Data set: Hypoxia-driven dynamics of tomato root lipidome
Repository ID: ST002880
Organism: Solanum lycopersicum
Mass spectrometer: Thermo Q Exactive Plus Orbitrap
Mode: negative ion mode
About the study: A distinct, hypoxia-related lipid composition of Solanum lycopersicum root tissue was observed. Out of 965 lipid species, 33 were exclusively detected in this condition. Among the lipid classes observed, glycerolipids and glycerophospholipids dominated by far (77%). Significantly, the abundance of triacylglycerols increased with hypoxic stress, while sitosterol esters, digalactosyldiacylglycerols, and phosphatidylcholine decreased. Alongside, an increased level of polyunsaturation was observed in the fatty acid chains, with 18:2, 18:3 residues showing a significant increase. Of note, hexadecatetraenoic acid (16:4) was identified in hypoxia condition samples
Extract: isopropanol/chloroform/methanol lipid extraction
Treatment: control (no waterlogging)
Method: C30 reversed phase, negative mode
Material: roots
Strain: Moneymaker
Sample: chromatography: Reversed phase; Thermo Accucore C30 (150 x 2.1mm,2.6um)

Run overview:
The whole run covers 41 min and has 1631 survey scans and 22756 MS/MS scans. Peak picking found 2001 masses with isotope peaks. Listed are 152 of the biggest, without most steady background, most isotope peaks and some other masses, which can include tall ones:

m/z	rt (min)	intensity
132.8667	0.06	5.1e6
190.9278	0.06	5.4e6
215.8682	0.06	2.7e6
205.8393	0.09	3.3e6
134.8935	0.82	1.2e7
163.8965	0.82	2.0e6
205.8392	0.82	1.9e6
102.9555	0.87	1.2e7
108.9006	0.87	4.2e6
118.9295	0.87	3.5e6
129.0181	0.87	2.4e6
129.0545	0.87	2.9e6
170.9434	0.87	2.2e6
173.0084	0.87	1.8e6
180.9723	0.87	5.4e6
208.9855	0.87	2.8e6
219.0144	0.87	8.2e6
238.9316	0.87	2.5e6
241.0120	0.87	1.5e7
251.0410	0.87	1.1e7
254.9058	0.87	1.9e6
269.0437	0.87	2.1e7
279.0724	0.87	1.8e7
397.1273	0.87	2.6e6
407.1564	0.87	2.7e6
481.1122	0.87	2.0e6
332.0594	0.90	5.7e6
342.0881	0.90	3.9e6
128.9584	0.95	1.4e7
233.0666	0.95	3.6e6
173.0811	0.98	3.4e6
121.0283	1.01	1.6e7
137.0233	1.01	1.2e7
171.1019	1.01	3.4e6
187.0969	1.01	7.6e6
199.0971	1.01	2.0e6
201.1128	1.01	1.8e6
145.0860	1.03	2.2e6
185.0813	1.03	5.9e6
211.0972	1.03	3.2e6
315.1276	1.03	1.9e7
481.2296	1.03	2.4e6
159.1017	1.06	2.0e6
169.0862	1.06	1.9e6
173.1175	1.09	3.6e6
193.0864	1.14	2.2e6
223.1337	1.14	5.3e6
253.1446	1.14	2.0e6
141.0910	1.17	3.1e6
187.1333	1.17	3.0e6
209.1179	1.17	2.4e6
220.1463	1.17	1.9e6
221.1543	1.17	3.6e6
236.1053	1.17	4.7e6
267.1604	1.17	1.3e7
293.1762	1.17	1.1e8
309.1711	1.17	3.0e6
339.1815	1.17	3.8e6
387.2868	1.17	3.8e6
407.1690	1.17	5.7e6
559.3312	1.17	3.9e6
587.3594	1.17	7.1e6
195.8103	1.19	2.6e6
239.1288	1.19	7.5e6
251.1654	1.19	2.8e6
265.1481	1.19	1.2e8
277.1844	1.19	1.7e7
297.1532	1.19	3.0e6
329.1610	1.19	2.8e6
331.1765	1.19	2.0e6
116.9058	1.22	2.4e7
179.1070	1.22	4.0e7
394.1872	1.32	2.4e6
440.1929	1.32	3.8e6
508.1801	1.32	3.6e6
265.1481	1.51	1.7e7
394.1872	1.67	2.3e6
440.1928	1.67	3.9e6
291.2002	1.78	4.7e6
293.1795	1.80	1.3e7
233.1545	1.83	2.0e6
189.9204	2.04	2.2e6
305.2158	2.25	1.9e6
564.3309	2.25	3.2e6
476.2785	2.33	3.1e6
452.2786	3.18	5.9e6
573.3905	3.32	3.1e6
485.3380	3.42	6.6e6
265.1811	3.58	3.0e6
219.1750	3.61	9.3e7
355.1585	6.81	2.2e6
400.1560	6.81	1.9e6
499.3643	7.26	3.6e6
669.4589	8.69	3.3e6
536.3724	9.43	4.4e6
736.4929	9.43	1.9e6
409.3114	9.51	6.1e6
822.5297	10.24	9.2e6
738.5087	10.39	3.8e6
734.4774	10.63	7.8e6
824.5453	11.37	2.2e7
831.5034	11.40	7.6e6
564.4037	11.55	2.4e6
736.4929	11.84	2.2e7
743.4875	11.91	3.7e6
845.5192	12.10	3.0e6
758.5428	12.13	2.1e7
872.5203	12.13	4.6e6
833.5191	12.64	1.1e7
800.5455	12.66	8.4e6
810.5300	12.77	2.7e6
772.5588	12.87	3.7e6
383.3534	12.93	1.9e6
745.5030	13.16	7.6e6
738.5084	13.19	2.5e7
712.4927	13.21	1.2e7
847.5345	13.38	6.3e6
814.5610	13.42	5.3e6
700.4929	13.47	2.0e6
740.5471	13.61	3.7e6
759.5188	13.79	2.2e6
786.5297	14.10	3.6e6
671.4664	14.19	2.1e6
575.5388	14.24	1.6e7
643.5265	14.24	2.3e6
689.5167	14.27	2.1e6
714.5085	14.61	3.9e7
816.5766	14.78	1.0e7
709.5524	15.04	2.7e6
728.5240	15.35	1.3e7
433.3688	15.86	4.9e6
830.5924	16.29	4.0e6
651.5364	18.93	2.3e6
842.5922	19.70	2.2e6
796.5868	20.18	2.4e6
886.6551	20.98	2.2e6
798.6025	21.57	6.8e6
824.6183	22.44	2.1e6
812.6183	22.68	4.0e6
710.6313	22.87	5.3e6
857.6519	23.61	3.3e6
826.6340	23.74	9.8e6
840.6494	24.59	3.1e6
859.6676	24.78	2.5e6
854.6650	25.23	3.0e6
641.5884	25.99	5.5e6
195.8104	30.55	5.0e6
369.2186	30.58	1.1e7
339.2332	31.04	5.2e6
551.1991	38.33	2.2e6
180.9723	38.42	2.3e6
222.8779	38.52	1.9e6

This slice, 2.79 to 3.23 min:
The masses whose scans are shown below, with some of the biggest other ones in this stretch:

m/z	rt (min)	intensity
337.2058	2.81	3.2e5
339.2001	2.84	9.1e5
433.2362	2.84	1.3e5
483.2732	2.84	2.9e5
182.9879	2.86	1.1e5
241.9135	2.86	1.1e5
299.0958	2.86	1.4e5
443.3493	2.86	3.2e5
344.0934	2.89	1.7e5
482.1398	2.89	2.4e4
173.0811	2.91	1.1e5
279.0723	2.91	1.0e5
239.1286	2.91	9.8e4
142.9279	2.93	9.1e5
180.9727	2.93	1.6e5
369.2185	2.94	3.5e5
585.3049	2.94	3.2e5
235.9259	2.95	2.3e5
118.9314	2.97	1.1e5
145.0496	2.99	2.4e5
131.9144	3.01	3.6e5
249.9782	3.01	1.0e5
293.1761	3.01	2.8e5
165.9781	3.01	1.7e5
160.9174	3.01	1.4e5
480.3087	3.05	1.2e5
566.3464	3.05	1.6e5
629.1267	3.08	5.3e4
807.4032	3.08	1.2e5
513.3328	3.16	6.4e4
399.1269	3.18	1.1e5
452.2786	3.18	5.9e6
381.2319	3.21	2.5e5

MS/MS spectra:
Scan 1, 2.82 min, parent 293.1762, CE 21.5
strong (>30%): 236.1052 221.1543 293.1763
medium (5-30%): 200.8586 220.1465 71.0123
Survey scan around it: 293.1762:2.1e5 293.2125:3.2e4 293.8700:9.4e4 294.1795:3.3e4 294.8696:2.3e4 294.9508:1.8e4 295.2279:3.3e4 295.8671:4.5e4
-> The ion is C17H25O4-. Estimated probability 1.00.
Annotated peaks: 221.1543 = C14H21O2- (loss of C3H4O2) | 236.1052 = C13H16O4-• | 293.1763 = C17H25O4- precursor

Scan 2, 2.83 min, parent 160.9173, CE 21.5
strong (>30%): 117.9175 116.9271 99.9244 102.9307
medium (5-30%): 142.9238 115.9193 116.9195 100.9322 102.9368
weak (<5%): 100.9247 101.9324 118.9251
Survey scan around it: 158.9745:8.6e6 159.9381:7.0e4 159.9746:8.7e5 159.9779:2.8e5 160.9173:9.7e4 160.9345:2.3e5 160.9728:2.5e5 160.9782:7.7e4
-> Reads as inorganic or metal-containing ion. Estimated probability 0.80. The spectrum may be mixed.

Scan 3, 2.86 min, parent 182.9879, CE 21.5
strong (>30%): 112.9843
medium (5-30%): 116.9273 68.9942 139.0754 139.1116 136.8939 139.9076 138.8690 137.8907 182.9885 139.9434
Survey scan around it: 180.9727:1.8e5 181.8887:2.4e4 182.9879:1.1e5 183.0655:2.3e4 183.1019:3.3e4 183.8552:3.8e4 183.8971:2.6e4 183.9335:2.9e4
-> Reads as inorganic or metal-containing ion. Estimated probability 0.80.

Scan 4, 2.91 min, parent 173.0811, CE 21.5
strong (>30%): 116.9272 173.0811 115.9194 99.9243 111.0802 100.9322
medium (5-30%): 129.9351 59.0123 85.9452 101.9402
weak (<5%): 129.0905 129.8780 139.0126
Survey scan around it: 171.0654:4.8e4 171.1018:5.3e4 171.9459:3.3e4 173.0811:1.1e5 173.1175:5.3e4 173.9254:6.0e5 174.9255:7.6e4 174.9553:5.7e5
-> Reads as inorganic or metal-containing ion. Estimated probability 0.80.

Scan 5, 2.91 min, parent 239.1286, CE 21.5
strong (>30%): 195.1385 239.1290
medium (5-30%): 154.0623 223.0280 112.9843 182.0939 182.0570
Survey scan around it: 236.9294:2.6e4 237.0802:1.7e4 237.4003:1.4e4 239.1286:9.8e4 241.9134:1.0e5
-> C13H19O4-; most likely C13H20O4 as [M-H]-. No structure assigned. This scan alone may not settle the call. Estimated probability 0.85.
Chance of each structure for C13H20O4 [M-H]-: CC(C)CC(=O)C1=C(O)C(CC(C)C)OC1=O, p=6% | CC(C)(C)C(=O)C1(O)OC(=O)C=C1C(C)(C)C (in silico), p=5% | not listed, p=89%
Annotated peaks: 195.1385 = C12H19O2- (loss of CO2) | 239.1290 = C13H19O4- precursor

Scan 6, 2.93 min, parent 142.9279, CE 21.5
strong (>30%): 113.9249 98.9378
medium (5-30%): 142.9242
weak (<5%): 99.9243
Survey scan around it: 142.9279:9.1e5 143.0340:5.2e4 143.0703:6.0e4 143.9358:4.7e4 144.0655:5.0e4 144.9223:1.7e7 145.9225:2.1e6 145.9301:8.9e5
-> Reads as inorganic or metal-containing ion. Estimated probability 0.80.

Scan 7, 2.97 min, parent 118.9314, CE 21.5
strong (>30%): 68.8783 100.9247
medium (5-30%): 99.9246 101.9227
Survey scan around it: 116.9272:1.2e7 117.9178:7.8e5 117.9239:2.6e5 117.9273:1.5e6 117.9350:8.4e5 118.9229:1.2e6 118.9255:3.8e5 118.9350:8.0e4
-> Reads as inorganic or metal-containing ion. Estimated probability 0.65. The spectrum may be mixed.

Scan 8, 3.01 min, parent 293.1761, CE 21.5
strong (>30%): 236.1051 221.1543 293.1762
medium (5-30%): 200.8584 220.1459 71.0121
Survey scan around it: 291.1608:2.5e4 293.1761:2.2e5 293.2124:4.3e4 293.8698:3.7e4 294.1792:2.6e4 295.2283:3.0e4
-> C17H25O4-; most likely C17H26O4 as [M-H]-. No structure assigned. Estimated probability 0.99.
Chance of each structure for C17H26O4 [M-H]-: CC(C)(C)C1=CC(O)(CCC(=O)O)C=C(C(C)(C)C)C1=O, p=37% | CCOC(=O)C1=CC(O)(C(C)(C)C)C(=O)C(C(C)(C)C)=C1, p=4% | (3,5-ditert-butyl-4-hydroxyphenyl) 3-hydroxypropanoate, CC(C)(C)c1cc(OC(=O)CCO)cc(C(C)(C)C)c1O, p=4% | not listed, p=55%
Annotated peaks: 221.1543 = C14H21O2- (loss of C3H4O2) | 236.1051 = C13H16O4-• | 293.1762 = C17H25O4- precursor

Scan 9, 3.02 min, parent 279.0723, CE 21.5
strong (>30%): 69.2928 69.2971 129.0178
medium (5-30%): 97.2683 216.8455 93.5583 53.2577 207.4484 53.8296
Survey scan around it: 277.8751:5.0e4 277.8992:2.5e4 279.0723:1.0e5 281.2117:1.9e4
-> The ion is C10H15O9-. This scan alone may not settle the call. Some main peaks are unassigned, so the spectrum may be mixed.

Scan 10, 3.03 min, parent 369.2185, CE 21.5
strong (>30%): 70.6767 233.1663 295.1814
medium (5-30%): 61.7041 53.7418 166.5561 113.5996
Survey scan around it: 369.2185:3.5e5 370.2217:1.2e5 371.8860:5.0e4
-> Best ion formula, uncertain: C22H29N2O3-. Some main peaks are unassigned, so the spectrum may be mixed.

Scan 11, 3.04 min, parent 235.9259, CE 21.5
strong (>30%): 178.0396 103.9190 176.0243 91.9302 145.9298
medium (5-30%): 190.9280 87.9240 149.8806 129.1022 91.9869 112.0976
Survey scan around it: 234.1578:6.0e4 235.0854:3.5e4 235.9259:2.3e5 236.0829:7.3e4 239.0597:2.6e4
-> Reads as inorganic or metal-containing ion. Estimated probability 0.80.

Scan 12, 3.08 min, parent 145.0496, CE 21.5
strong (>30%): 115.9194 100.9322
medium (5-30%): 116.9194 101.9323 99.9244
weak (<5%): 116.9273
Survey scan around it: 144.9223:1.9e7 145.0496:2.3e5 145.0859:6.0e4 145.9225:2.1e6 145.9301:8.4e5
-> Reads as inorganic or metal-containing ion. Estimated probability 0.80. The spectrum may be mixed.

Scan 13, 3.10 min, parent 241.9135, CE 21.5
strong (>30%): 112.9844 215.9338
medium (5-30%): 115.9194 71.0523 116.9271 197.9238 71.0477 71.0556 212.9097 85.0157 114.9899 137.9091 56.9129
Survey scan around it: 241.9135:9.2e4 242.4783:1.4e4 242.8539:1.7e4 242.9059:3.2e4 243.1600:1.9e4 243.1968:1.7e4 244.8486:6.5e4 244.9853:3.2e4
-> Reads as inorganic or metal-containing ion. Estimated probability 0.80.

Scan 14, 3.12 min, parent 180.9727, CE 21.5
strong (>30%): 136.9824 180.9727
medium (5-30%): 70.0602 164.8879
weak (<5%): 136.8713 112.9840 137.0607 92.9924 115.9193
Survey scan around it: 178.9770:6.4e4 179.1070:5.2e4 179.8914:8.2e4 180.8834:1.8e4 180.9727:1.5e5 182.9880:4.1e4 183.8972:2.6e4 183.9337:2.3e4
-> Reads as inorganic or metal-containing ion. Estimated probability 0.80.

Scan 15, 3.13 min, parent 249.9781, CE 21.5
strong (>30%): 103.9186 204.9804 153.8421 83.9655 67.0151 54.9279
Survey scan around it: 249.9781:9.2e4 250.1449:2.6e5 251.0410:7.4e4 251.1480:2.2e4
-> Reads as inorganic or metal-containing ion. Estimated probability 0.65. The spectrum may be mixed.

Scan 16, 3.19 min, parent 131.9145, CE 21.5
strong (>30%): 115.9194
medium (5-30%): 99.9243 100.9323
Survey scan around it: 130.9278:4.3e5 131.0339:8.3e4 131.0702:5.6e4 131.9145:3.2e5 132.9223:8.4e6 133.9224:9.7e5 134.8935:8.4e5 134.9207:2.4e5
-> Reads as inorganic or metal-containing ion. This scan alone may not settle the call. Estimated probability 0.78.

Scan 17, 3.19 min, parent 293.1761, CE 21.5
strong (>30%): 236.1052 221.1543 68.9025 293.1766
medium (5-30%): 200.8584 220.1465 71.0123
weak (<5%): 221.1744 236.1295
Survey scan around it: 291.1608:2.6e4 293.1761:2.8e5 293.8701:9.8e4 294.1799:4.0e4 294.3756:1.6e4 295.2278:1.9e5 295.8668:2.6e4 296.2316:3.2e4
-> The ion is C17H25O4-. Estimated probability 0.99.
Annotated peaks: 220.1465 = C14H20O2-• | 221.1543 = C14H21O2- (loss of C3H4O2) | 236.1052 = C13H16O4-• | 293.1766 = C17H25O4- precursor

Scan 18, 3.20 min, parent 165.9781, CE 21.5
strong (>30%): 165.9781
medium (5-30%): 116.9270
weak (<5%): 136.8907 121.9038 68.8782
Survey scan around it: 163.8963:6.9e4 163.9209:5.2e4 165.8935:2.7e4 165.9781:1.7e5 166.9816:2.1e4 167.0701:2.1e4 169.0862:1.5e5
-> Reads as inorganic or metal-containing ion. Estimated probability 0.80.

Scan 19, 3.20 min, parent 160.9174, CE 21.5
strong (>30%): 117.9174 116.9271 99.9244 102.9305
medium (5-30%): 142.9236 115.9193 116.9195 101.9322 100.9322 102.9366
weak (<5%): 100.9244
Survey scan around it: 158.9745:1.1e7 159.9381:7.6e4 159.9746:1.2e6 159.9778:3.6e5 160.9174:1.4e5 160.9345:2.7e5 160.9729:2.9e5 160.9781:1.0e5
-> Reads as inorganic or metal-containing ion. Estimated probability 0.80. The spectrum may be mixed.

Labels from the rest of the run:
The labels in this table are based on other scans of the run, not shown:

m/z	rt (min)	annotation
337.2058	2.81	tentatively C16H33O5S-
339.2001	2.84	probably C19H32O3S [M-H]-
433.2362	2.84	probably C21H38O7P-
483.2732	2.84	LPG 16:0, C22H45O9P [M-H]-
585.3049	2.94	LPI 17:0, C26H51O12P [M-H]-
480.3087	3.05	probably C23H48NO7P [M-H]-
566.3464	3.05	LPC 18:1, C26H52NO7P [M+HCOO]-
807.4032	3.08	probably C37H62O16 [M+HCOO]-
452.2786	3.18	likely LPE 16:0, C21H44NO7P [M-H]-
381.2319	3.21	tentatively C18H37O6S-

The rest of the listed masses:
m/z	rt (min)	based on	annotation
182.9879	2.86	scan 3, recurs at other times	probably an inorganic or metal-containing ion (perhaps background, or a peak's tail)
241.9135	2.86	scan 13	probably an inorganic or metal-containing ion
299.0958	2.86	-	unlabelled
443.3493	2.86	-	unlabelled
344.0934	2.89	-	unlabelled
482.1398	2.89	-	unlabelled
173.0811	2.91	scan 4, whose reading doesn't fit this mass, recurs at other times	unlabelled (perhaps background, or a peak's tail)
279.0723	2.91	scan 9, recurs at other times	probably C10H15O9- (the spectrum may be mixed) (perhaps background, or a peak's tail)
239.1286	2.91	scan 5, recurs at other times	probably C13H20O4 [M-H]- (perhaps background, or a peak's tail)
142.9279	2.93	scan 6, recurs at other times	probably an inorganic or metal-containing ion (perhaps background, or a peak's tail)
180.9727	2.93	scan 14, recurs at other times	probably an inorganic or metal-containing ion (perhaps background, or a peak's tail)
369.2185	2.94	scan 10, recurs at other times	tentatively C22H29N2O3- (the spectrum may be mixed) (perhaps background, or a peak's tail)
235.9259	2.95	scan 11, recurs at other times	probably an inorganic or metal-containing ion (perhaps background, or a peak's tail)
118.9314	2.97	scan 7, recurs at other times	probably an inorganic or metal-containing ion (perhaps background, or a peak's tail)
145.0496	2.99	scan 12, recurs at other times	probably an inorganic or metal-containing ion (perhaps background, or a peak's tail)
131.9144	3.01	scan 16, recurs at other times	probably an inorganic or metal-containing ion (perhaps background, or a peak's tail)
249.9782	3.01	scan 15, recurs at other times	probably an inorganic or metal-containing ion (perhaps background, or a peak's tail)
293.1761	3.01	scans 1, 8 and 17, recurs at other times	probably C17H26O4 [M-H]- (perhaps background, or a peak's tail)
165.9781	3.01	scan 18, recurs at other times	probably an inorganic or metal-containing ion (perhaps background, or a peak's tail)
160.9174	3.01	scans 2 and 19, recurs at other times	probably an inorganic or metal-containing ion (perhaps background, or a peak's tail)
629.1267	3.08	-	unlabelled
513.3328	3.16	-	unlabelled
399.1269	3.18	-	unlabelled